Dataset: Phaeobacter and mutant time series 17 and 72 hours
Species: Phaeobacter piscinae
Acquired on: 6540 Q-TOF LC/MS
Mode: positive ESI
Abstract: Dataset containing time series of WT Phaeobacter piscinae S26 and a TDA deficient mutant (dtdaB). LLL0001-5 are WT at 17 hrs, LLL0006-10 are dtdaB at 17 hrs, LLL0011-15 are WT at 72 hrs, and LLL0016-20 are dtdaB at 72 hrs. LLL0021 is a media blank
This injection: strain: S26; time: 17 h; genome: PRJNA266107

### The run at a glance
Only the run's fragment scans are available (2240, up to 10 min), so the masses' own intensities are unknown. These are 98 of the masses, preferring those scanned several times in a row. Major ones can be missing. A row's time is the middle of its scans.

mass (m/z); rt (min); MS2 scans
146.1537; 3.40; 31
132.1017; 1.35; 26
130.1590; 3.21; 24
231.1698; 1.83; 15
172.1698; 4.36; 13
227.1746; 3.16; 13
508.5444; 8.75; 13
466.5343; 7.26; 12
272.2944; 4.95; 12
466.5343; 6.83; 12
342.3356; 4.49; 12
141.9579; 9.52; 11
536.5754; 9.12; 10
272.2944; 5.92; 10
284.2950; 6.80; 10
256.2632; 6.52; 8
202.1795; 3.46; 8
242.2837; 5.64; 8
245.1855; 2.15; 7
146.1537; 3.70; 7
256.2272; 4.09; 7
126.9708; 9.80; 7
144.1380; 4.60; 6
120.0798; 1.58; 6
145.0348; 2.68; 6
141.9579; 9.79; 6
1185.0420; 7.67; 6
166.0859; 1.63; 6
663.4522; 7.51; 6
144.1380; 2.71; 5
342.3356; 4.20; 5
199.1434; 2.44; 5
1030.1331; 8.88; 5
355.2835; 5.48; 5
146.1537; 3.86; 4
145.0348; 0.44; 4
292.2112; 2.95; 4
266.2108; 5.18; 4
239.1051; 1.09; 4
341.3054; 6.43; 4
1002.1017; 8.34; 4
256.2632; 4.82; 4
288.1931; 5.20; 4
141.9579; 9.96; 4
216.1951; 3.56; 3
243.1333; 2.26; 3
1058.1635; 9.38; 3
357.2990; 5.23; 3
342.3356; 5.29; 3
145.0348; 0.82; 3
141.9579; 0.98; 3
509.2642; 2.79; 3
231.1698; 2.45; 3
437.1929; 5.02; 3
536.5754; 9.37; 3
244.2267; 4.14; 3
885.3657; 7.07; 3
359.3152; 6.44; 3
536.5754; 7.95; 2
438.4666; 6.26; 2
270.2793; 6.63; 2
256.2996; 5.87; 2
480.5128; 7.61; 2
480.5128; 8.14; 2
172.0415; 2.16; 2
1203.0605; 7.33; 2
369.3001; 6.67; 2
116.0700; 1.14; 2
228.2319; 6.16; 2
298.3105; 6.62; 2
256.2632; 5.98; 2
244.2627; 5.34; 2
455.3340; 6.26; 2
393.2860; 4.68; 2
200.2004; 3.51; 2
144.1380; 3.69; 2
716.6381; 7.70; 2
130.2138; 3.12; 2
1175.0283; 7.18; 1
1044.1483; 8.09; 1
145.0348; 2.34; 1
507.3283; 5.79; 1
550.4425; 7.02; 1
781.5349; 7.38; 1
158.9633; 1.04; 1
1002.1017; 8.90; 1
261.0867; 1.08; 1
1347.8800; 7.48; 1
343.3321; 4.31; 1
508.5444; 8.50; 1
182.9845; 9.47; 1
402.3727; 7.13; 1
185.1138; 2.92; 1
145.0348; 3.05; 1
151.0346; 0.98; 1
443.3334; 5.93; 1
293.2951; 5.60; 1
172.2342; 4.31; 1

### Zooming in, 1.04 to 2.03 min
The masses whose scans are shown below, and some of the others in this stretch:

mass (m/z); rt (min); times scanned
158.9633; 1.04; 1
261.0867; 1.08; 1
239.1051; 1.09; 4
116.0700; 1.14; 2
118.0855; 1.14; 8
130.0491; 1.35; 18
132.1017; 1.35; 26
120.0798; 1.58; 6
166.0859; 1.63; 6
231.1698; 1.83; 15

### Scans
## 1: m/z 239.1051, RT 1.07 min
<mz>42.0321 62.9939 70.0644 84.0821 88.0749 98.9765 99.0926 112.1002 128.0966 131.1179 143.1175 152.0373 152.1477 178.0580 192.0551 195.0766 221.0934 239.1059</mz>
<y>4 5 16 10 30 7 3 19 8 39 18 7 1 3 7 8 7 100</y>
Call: [M+H]+, C8H18N2O4S, O=S(=O)([O-])CCN1CC[NH+](CCO)CC1, 4-(2-Hydroxyethyl)-1-piperazineethanesulfonic acid [level 2].
Peak assignments: 70.0644 C4H8N+ loss of C4H11NO4S; 88.0749 C4H10NO+ loss of C4H9NO3S; 99.0926 C5H11N2+ loss of C3H8O4S; 131.1179 C6H15N2O+ loss of C2H4O3S; 143.1175 C7H15N2O+ loss of CH4O3S; 152.0373 C4H10NO3S+ loss of C4H9NO; 239.1059 precursor

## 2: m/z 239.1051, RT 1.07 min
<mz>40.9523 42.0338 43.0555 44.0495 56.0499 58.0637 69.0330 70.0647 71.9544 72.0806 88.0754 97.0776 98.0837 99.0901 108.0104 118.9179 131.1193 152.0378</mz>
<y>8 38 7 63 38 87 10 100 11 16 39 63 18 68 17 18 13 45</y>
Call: [M+H]+ of C8H18N2O4S: 4-(2-Hydroxyethyl)-1-piperazineethanesulfonic acid, O=S(=O)(O)CCN1CCN(CCO)CC1.
Peak assignments: 42.0338 C2H4N+ loss of C6H15NO4S; 44.0495 C2H6N+ loss of C6H13NO4S; 56.0499 C3H6N+ loss of C5H13NO4S; 69.0330 C4H5O+; 70.0647 C4H8N+ loss of C4H11NO4S; 72.0806 C4H10N+ loss of C4H9NO4S; 88.0754 C4H10NO+ loss of C4H9NO3S; 108.0104 C2H6NO2S+ loss of C6H13NO2; 152.0378 C4H10NO3S+ loss of C4H9NO
Ranked candidates for C8H18N2O4S [M+H]+: 4-(2-Hydroxyethyl)-1-piperazineethanesulfonic acid, O=S(=O)(O)CCN1CCN(CCO)CC1, p=96%; none of these, p=4%

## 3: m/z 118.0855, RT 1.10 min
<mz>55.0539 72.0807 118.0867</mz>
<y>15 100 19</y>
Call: Composition C5H12NO2+; not identified further.
Peak assignments: 55.0539 C4H7+ loss of CH5NO2; 72.0807 C4H10N+ loss of CH2O2; 118.0867 precursor

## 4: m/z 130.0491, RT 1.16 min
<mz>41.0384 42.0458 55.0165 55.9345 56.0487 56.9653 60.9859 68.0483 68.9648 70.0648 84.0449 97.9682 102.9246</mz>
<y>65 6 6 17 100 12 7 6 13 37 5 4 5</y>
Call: Ion C5H8NO3+, likely [M+H]+ of C5H7NO3; structure open.
Peak assignments: 41.0384 C3H5+ loss of C2H3NO3; 56.0487 C3H6N+ loss of C2H2O3; 68.0483 C4H6N+ loss of CH2O3; 84.0449 C4H6NO+ loss of CH2O2
Ranked candidates: Pyroglutamic acid, O=C1CCC(C(=O)O)N1 as [M+H]+, p=47%; glutamic acid, NC(CCC(=O)O)C(=O)O as [M+H-H2O]+, p=13%; 2-amino-3-oxopent-4-enoic acid, C=CC(=O)C(N)C(=O)O as [M+H]+, p=3%; none of these, p=37%

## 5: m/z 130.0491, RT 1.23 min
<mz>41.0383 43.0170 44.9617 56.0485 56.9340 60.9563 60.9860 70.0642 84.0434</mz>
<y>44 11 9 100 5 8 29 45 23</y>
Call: Composition C5H8NO3+; not identified further.
Peak assignments: 41.0383 C3H5+ loss of C2H3NO3; 43.0170 C2H3O+ loss of C3H5NO2; 56.0485 C3H6N+ loss of C2H2O3; 84.0434 C4H6NO+ loss of CH2O2

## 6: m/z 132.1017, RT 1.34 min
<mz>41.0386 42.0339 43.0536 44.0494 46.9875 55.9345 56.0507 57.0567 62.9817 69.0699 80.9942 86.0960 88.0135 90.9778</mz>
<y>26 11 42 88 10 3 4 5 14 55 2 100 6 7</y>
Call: Tentative: Leucine (C6H13NO2, [M+H]+), CC(C)CC(N)C(=O)O, or a close isomer. The spectrum does not separate it from Isoleucine (CCC(C)C(N)C(=O)O).
Peak assignments: 41.0386 C3H5+ loss of C3H9NO2; 43.0536 C3H7+ loss of C3H7NO2; 44.0494 C2H6N+ loss of C4H8O2; 69.0699 C5H9+ loss of CH5NO2; 86.0960 C5H12N+ loss of CH2O2

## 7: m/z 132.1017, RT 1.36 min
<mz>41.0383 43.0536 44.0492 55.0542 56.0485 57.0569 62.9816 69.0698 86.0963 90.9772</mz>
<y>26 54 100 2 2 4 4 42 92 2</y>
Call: [M+H]+ of C6H13NO2. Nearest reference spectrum Leucine, CC(C)CC(N)C(=O)O; the fit is partial, so an isomer is as likely. Ambiguous: Isoleucine (CCC(C)C(N)C(=O)O) fits too.
Peak assignments: 41.0383 C3H5+ loss of C3H9NO2; 43.0536 C3H7+ loss of C3H7NO2; 44.0492 C2H6N+ loss of C4H8O2; 69.0698 C5H9+ loss of CH5NO2; 86.0963 C5H12N+ loss of CH2O2

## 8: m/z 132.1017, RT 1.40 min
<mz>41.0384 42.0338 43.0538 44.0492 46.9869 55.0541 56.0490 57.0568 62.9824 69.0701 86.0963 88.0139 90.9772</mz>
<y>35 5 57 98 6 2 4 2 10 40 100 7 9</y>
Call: Level 3: C6H13NO2 | [M+H]+ | Leucine or isomer | CC(C)CC(N)C(=O)O The spectrum does not separate it from Norleucine (CCCCC(N)C(=O)O).
Peak assignments: 41.0384 C3H5+ loss of C3H9NO2; 43.0538 C3H7+ loss of C3H7NO2; 44.0492 C2H6N+ loss of C4H8O2; 69.0701 C5H9+ loss of CH5NO2; 86.0963 C5H12N+ loss of CH2O2

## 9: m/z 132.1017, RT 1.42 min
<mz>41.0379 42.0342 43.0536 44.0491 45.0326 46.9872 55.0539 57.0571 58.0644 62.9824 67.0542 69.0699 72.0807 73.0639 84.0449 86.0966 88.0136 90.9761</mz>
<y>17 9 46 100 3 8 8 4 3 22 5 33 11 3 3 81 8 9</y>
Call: Formula C6H13NO2, ion [M+H]+. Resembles Leucine (CC(C)CC(N)C(=O)O) but not peak for peak; possibly an isomer.
Peak assignments: 41.0379 C3H5+ loss of C3H9NO2; 43.0536 C3H7+ loss of C3H7NO2; 44.0491 C2H6N+ loss of C4H8O2; 69.0699 C5H9+ loss of CH5NO2; 73.0639 C4H9O+ loss of C2H5NO; 86.0966 C5H12N+ loss of CH2O2

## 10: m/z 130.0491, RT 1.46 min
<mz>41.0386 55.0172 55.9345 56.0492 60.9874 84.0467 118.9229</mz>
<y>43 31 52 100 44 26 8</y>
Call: Ion C5H8NO3+, likely [M+H]+ of C5H7NO3; structure open.
Peak assignments: 41.0386 C3H5+ loss of C2H3NO3; 55.0172 C3H3O+ loss of C2H5NO2; 56.0492 C3H6N+ loss of C2H2O3
Ranked candidates: Pyroglutamic acid, O=C1CCC(C(=O)O)N1 as [M+H]+, p=49%; glutamic acid, NC(CCC(=O)O)C(=O)O as [M+H-H2O]+, p=13%; 2-amino-3-oxopent-4-enoic acid, C=CC(=O)C(N)C(=O)O as [M+H]+, p=3%; none of these, p=35%

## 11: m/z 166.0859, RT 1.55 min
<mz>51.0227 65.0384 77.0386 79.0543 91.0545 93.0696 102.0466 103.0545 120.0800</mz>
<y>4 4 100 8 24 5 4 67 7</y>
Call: C9H11NO2, seen as [M+H]+. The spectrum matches Phenylalanine, OC(=O)C(N)Cc1ccccc1 (MSI level 2).
Peak assignments: 51.0227 C4H3+ loss of C5H9NO2; 65.0384 C5H5+ loss of C4H7NO2; 77.0386 C6H5+ phenyl; 79.0543 C6H7+ loss of C3H5NO2; 91.0545 C7H7+ benzyl/tropylium; 93.0696 C7H9+ loss of C2H3NO2; 103.0545 C8H7+ loss of CH5NO2; 120.0800 C8H10N+ phenylalanine immonium

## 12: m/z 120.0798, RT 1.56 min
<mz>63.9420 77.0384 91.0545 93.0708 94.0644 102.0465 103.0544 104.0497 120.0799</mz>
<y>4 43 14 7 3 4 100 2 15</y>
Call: Composition C8H10N+; not identified further.
Peak assignments: 77.0384 C6H5+ loss of C2H5N; 91.0545 C7H7+ loss of CH3N; 93.0708 C7H9+ loss of HCN; 103.0544 C8H7+ loss of NH3; 120.0799 precursor

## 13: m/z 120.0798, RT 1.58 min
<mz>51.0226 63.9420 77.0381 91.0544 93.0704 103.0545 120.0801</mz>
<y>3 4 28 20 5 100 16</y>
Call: Composition C8H10N+; not identified further.
Peak assignments: 77.0381 C6H5+ loss of C2H5N; 91.0544 C7H7+ loss of CH3N; 93.0704 C7H9+ loss of HCN; 103.0545 C8H7+ loss of NH3; 120.0801 precursor

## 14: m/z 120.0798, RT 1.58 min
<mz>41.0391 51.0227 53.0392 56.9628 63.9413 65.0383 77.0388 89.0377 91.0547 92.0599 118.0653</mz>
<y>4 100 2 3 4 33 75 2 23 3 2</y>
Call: Composition C8H10N+; not identified further.
Peak assignments: 41.0391 C3H5+ loss of C5H5N; 51.0227 C4H3+ loss of C4H7N; 65.0383 C5H5+ loss of C3H5N; 77.0388 C6H5+ loss of C2H5N; 91.0547 C7H7+ loss of CH3N

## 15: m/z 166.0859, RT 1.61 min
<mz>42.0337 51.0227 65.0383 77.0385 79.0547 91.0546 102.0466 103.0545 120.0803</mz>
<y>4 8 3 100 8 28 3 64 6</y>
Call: Neutral formula C9H11NO2 ([M+H]+); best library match Phenylalanine, SMILES NC(Cc1ccccc1)C(=O)O.
Peak assignments: 42.0337 C2H4N+ loss of C7H8O2; 51.0227 C4H3+ loss of C5H9NO2; 65.0383 C5H5+ loss of C4H7NO2; 77.0385 C6H5+ phenyl; 79.0547 C6H7+ loss of C3H5NO2; 91.0546 C7H7+ benzyl/tropylium; 103.0545 C8H7+ loss of CH5NO2; 120.0803 C8H10N+ phenylalanine immonium

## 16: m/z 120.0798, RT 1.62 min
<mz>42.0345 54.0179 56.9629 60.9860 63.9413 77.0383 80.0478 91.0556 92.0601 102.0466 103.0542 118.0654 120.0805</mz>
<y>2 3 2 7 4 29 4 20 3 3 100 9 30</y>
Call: Composition C8H10N+; not identified further.
Peak assignments: 77.0383 C6H5+ loss of C2H5N; 103.0542 C8H7+ loss of NH3; 120.0805 precursor

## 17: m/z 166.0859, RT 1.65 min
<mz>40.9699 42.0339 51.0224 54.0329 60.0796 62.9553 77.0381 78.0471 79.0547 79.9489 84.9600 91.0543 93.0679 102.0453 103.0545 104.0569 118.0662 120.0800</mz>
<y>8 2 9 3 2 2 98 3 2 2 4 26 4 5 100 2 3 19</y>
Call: C9H11NO2, seen as [M+H]+. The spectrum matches Phenylalanine, C(c1ccccc1)C(N)C(=O)O (MSI level 2).
Peak assignments: 42.0339 C2H4N+ loss of C7H8O2; 51.0224 C4H3+ loss of C5H9NO2; 77.0381 C6H5+ phenyl; 79.0547 C6H7+ loss of C3H5NO2; 91.0543 C7H7+ benzyl/tropylium; 103.0545 C8H7+ loss of CH5NO2; 120.0800 C8H10N+ phenylalanine immonium

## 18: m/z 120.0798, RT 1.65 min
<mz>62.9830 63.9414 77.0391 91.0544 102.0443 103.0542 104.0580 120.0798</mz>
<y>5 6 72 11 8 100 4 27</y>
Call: Composition C8H10N+; not identified further.
Peak assignments: 77.0391 C6H5+ loss of C2H5N; 91.0544 C7H7+ loss of CH3N; 103.0542 C8H7+ loss of NH3; 120.0798 precursor

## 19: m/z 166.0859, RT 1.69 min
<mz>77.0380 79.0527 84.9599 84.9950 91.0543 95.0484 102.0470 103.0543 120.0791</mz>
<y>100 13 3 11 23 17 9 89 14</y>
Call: [M+H]+ of Phenylalanine (C9H11NO2); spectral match. c1cccc(CC(N)C(=O)O)c1.
Peak assignments: 77.0380 C6H5+ phenyl; 91.0543 C7H7+ benzyl/tropylium; 103.0543 C8H7+ loss of CH5NO2

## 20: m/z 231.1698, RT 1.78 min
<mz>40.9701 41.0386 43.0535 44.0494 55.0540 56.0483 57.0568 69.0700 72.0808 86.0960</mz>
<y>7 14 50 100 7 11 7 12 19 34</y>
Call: Ion C11H23N2O3+, likely [M+H]+ of C11H22N2O3; structure open.
Peak assignments: 41.0386 C3H5+ loss of C8H18N2O3; 43.0535 C3H7+ loss of C8H16N2O3; 44.0494 C2H6N+ loss of C9H17NO3; 55.0540 C4H7+ loss of C7H16N2O3; 56.0483 C3H6N+ loss of C8H17NO3; 69.0700 C5H9+ loss of C6H14N2O3; 72.0808 C4H10N+ loss of C7H13NO3; 86.0960 C5H12N+ loss of C6H11NO3
Ranked candidates for C11H22N2O3 [M+H]+: Leucylvaline, CC(C)CC(N)C(=O)NC(C(=O)O)C(C)C, p=22%; Valylleucine, CC(C)CC(NC(=O)C(N)C(C)C)C(=O)O, p=4%; none of these, p=74%

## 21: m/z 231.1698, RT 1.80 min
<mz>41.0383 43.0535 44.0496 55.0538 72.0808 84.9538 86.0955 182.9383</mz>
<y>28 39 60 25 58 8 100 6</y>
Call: Ion C11H23N2O3+, likely [M+H]+ of C11H22N2O3; structure open.
Peak assignments: 41.0383 C3H5+ loss of C8H18N2O3; 43.0535 C3H7+ loss of C8H16N2O3; 44.0496 C2H6N+ loss of C9H17NO3; 55.0538 C4H7+ loss of C7H16N2O3; 72.0808 C4H10N+ loss of C7H13NO3; 86.0955 C5H12N+ loss of C6H11NO3
Ranked candidates for C11H22N2O3 [M+H]+: Leucylvaline, CC(C)CC(N)C(=O)NC(C(=O)O)C(C)C, p=22%; Valylleucine, CC(C)CC(NC(=O)C(N)C(C)C)C(=O)O, p=4%; none of these, p=74%

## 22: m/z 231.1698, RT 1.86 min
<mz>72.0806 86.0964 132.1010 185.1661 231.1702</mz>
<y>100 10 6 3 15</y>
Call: Ion C11H23N2O3+, likely [M+H]+ of C11H22N2O3; structure open.
Peak assignments: 72.0806 C4H10N+ loss of C7H13NO3; 86.0964 C5H12N+ loss of C6H11NO3; 132.1010 C6H14NO2+ loss of C5H9NO; 231.1702 precursor
Ranked candidates for C11H22N2O3 [M+H]+: Valylleucine, CC(C)CC(NC(=O)C(N)C(C)C)C(=O)O, p=8%; ValylIsoleucine, CCC(C)C(NC(=O)C(N)C(C)C)C(=O)O, p=5%; none of these, p=87%

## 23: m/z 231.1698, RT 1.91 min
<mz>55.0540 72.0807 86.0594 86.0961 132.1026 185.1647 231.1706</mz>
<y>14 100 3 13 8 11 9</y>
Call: Ion C11H23N2O3+, likely [M+H]+ of C11H22N2O3; structure open.
Peak assignments: 55.0540 C4H7+ loss of C7H16N2O3; 72.0807 C4H10N+ loss of C7H13NO3; 86.0961 C5H12N+ loss of C6H11NO3; 132.1026 C6H14NO2+ loss of C5H9NO; 185.1647 C10H21N2O+ loss of CH2O2; 231.1706 precursor
Ranked candidates for C11H22N2O3 [M+H]+: Valylleucine, CC(C)CC(NC(=O)C(N)C(C)C)C(=O)O, p=8%; ValylIsoleucine, CCC(C)C(NC(=O)C(N)C(C)C)C(=O)O, p=5%; none of these, p=87%

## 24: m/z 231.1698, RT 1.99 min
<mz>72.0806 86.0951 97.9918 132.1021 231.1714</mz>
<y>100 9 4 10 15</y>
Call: Ion C11H23N2O3+, likely [M+H]+ of C11H22N2O3; structure open.
Peak assignments: 72.0806 C4H10N+ loss of C7H13NO3; 132.1021 C6H14NO2+ loss of C5H9NO; 231.1714 precursor
Ranked candidates for C11H22N2O3 [M+H]+: Valylleucine, CC(C)CC(NC(=O)C(N)C(C)C)C(=O)O, p=8%; ValylIsoleucine, CCC(C)C(NC(=O)C(N)C(C)C)C(=O)O, p=5%; none of these, p=87%

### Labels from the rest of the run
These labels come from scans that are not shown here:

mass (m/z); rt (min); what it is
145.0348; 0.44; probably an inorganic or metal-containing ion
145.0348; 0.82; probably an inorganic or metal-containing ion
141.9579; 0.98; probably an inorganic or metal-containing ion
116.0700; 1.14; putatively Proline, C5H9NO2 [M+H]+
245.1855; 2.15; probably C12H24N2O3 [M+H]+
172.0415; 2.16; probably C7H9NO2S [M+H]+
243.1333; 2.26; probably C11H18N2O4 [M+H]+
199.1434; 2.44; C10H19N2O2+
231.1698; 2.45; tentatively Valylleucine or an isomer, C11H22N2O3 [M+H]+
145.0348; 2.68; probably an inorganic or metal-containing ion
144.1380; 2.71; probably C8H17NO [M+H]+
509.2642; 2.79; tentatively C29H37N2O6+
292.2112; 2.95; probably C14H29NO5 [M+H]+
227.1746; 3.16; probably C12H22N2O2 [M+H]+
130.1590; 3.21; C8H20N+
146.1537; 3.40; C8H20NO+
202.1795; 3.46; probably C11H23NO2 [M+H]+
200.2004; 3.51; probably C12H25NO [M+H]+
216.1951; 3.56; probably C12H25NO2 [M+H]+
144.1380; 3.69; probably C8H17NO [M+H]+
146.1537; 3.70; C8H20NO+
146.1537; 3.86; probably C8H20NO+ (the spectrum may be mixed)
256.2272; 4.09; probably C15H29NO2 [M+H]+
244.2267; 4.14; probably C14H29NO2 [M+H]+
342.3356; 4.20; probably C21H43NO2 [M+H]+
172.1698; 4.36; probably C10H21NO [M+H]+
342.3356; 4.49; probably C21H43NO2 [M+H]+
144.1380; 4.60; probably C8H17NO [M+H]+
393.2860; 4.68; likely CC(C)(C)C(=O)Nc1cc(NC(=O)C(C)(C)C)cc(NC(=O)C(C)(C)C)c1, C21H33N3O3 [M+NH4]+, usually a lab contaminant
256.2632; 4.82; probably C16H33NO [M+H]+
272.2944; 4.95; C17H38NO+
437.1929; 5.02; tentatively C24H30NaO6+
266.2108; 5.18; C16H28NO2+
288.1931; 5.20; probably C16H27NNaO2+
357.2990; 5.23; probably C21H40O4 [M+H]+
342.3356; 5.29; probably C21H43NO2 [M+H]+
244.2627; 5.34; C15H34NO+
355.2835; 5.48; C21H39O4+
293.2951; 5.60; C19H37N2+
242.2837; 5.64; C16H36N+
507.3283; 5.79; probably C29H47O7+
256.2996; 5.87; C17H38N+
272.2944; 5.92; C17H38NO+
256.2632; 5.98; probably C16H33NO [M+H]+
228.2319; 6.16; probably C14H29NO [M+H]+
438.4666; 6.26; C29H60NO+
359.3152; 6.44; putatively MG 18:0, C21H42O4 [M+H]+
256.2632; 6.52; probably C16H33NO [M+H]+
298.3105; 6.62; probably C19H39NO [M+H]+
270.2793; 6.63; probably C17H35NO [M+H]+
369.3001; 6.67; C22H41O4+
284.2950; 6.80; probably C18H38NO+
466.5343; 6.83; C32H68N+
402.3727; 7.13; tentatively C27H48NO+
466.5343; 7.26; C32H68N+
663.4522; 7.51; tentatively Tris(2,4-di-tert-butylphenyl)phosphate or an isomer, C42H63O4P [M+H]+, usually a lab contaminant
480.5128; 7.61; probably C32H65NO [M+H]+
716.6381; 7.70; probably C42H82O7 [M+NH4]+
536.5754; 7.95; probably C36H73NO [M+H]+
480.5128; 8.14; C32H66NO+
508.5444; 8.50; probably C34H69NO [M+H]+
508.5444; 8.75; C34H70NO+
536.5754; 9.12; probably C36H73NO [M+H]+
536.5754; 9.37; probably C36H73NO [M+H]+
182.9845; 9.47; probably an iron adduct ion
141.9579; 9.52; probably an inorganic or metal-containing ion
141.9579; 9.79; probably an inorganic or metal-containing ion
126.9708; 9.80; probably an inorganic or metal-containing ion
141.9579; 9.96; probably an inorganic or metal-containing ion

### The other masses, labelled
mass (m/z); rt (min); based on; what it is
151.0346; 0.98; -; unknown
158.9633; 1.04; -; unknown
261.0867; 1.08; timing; probably [M+Na]+ of the molecule that gives 239.1051 (C8H18N2O4S), usually a lab contaminant
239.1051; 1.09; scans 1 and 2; putatively 4-(2-Hydroxyethyl)-1-piperazineethanesulfonic acid, C8H18N2O4S [M+H]+, usually a lab contaminant
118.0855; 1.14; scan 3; C5H12NO2+
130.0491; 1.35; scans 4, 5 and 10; probably C5H7NO3 [M+H]+
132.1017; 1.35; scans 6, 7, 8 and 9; tentatively Leucine or an isomer, C6H13NO2 [M+H]+
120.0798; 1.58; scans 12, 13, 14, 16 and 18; C8H10N+
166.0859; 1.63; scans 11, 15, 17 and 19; putatively Phenylalanine, C9H11NO2 [M+H]+
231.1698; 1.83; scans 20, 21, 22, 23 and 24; probably C11H22N2O3 [M+H]+
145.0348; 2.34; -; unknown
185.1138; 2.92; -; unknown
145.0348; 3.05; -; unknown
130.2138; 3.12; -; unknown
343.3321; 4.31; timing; probably [2M+H]+ of the molecule that gives 172.1698 (C10H21NO)
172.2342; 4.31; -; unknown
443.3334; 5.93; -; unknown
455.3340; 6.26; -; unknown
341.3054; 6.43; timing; probably [M+H-H2O]+ of the molecule that gives 359.3152 (putatively MG 18:0)
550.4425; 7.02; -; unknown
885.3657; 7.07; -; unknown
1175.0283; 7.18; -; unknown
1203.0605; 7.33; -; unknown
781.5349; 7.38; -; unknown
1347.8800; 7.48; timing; probably [2M+Na]+ of the molecule that gives 663.4522 (tentatively Tris(2,4-di-tert-butylphenyl)phosphate or an isomer), usually a lab contaminant
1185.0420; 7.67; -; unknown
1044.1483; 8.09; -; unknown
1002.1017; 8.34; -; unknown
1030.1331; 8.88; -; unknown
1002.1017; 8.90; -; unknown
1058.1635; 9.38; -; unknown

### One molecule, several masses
- At 1.09 min, 2 masses probably come from one molecule, putatively 4-(2-Hydroxyethyl)-1-piperazineethanesulfonic acid (C8H18N2O4S), usually a lab contaminant: 239.1051 [M+H]+ and 261.0867 [M+Na]+.
- At 4.36 min, 2 masses probably come from one molecule, C10H21NO: 172.1698 [M+H]+ and 343.3321 [2M+H]+.
- At 6.44 min, 2 masses probably come from one molecule, putatively MG 18:0 (C21H42O4): 359.3152 [M+H]+ and 341.3054 [M+H-H2O]+.
- At 7.51 min, 2 masses probably come from one molecule, tentatively Tris(2,4-di-tert-butylphenyl)phosphate or an isomer (C42H63O4P), usually a lab contaminant: 663.4522 [M+H]+ and 1347.8800 [2M+Na]+.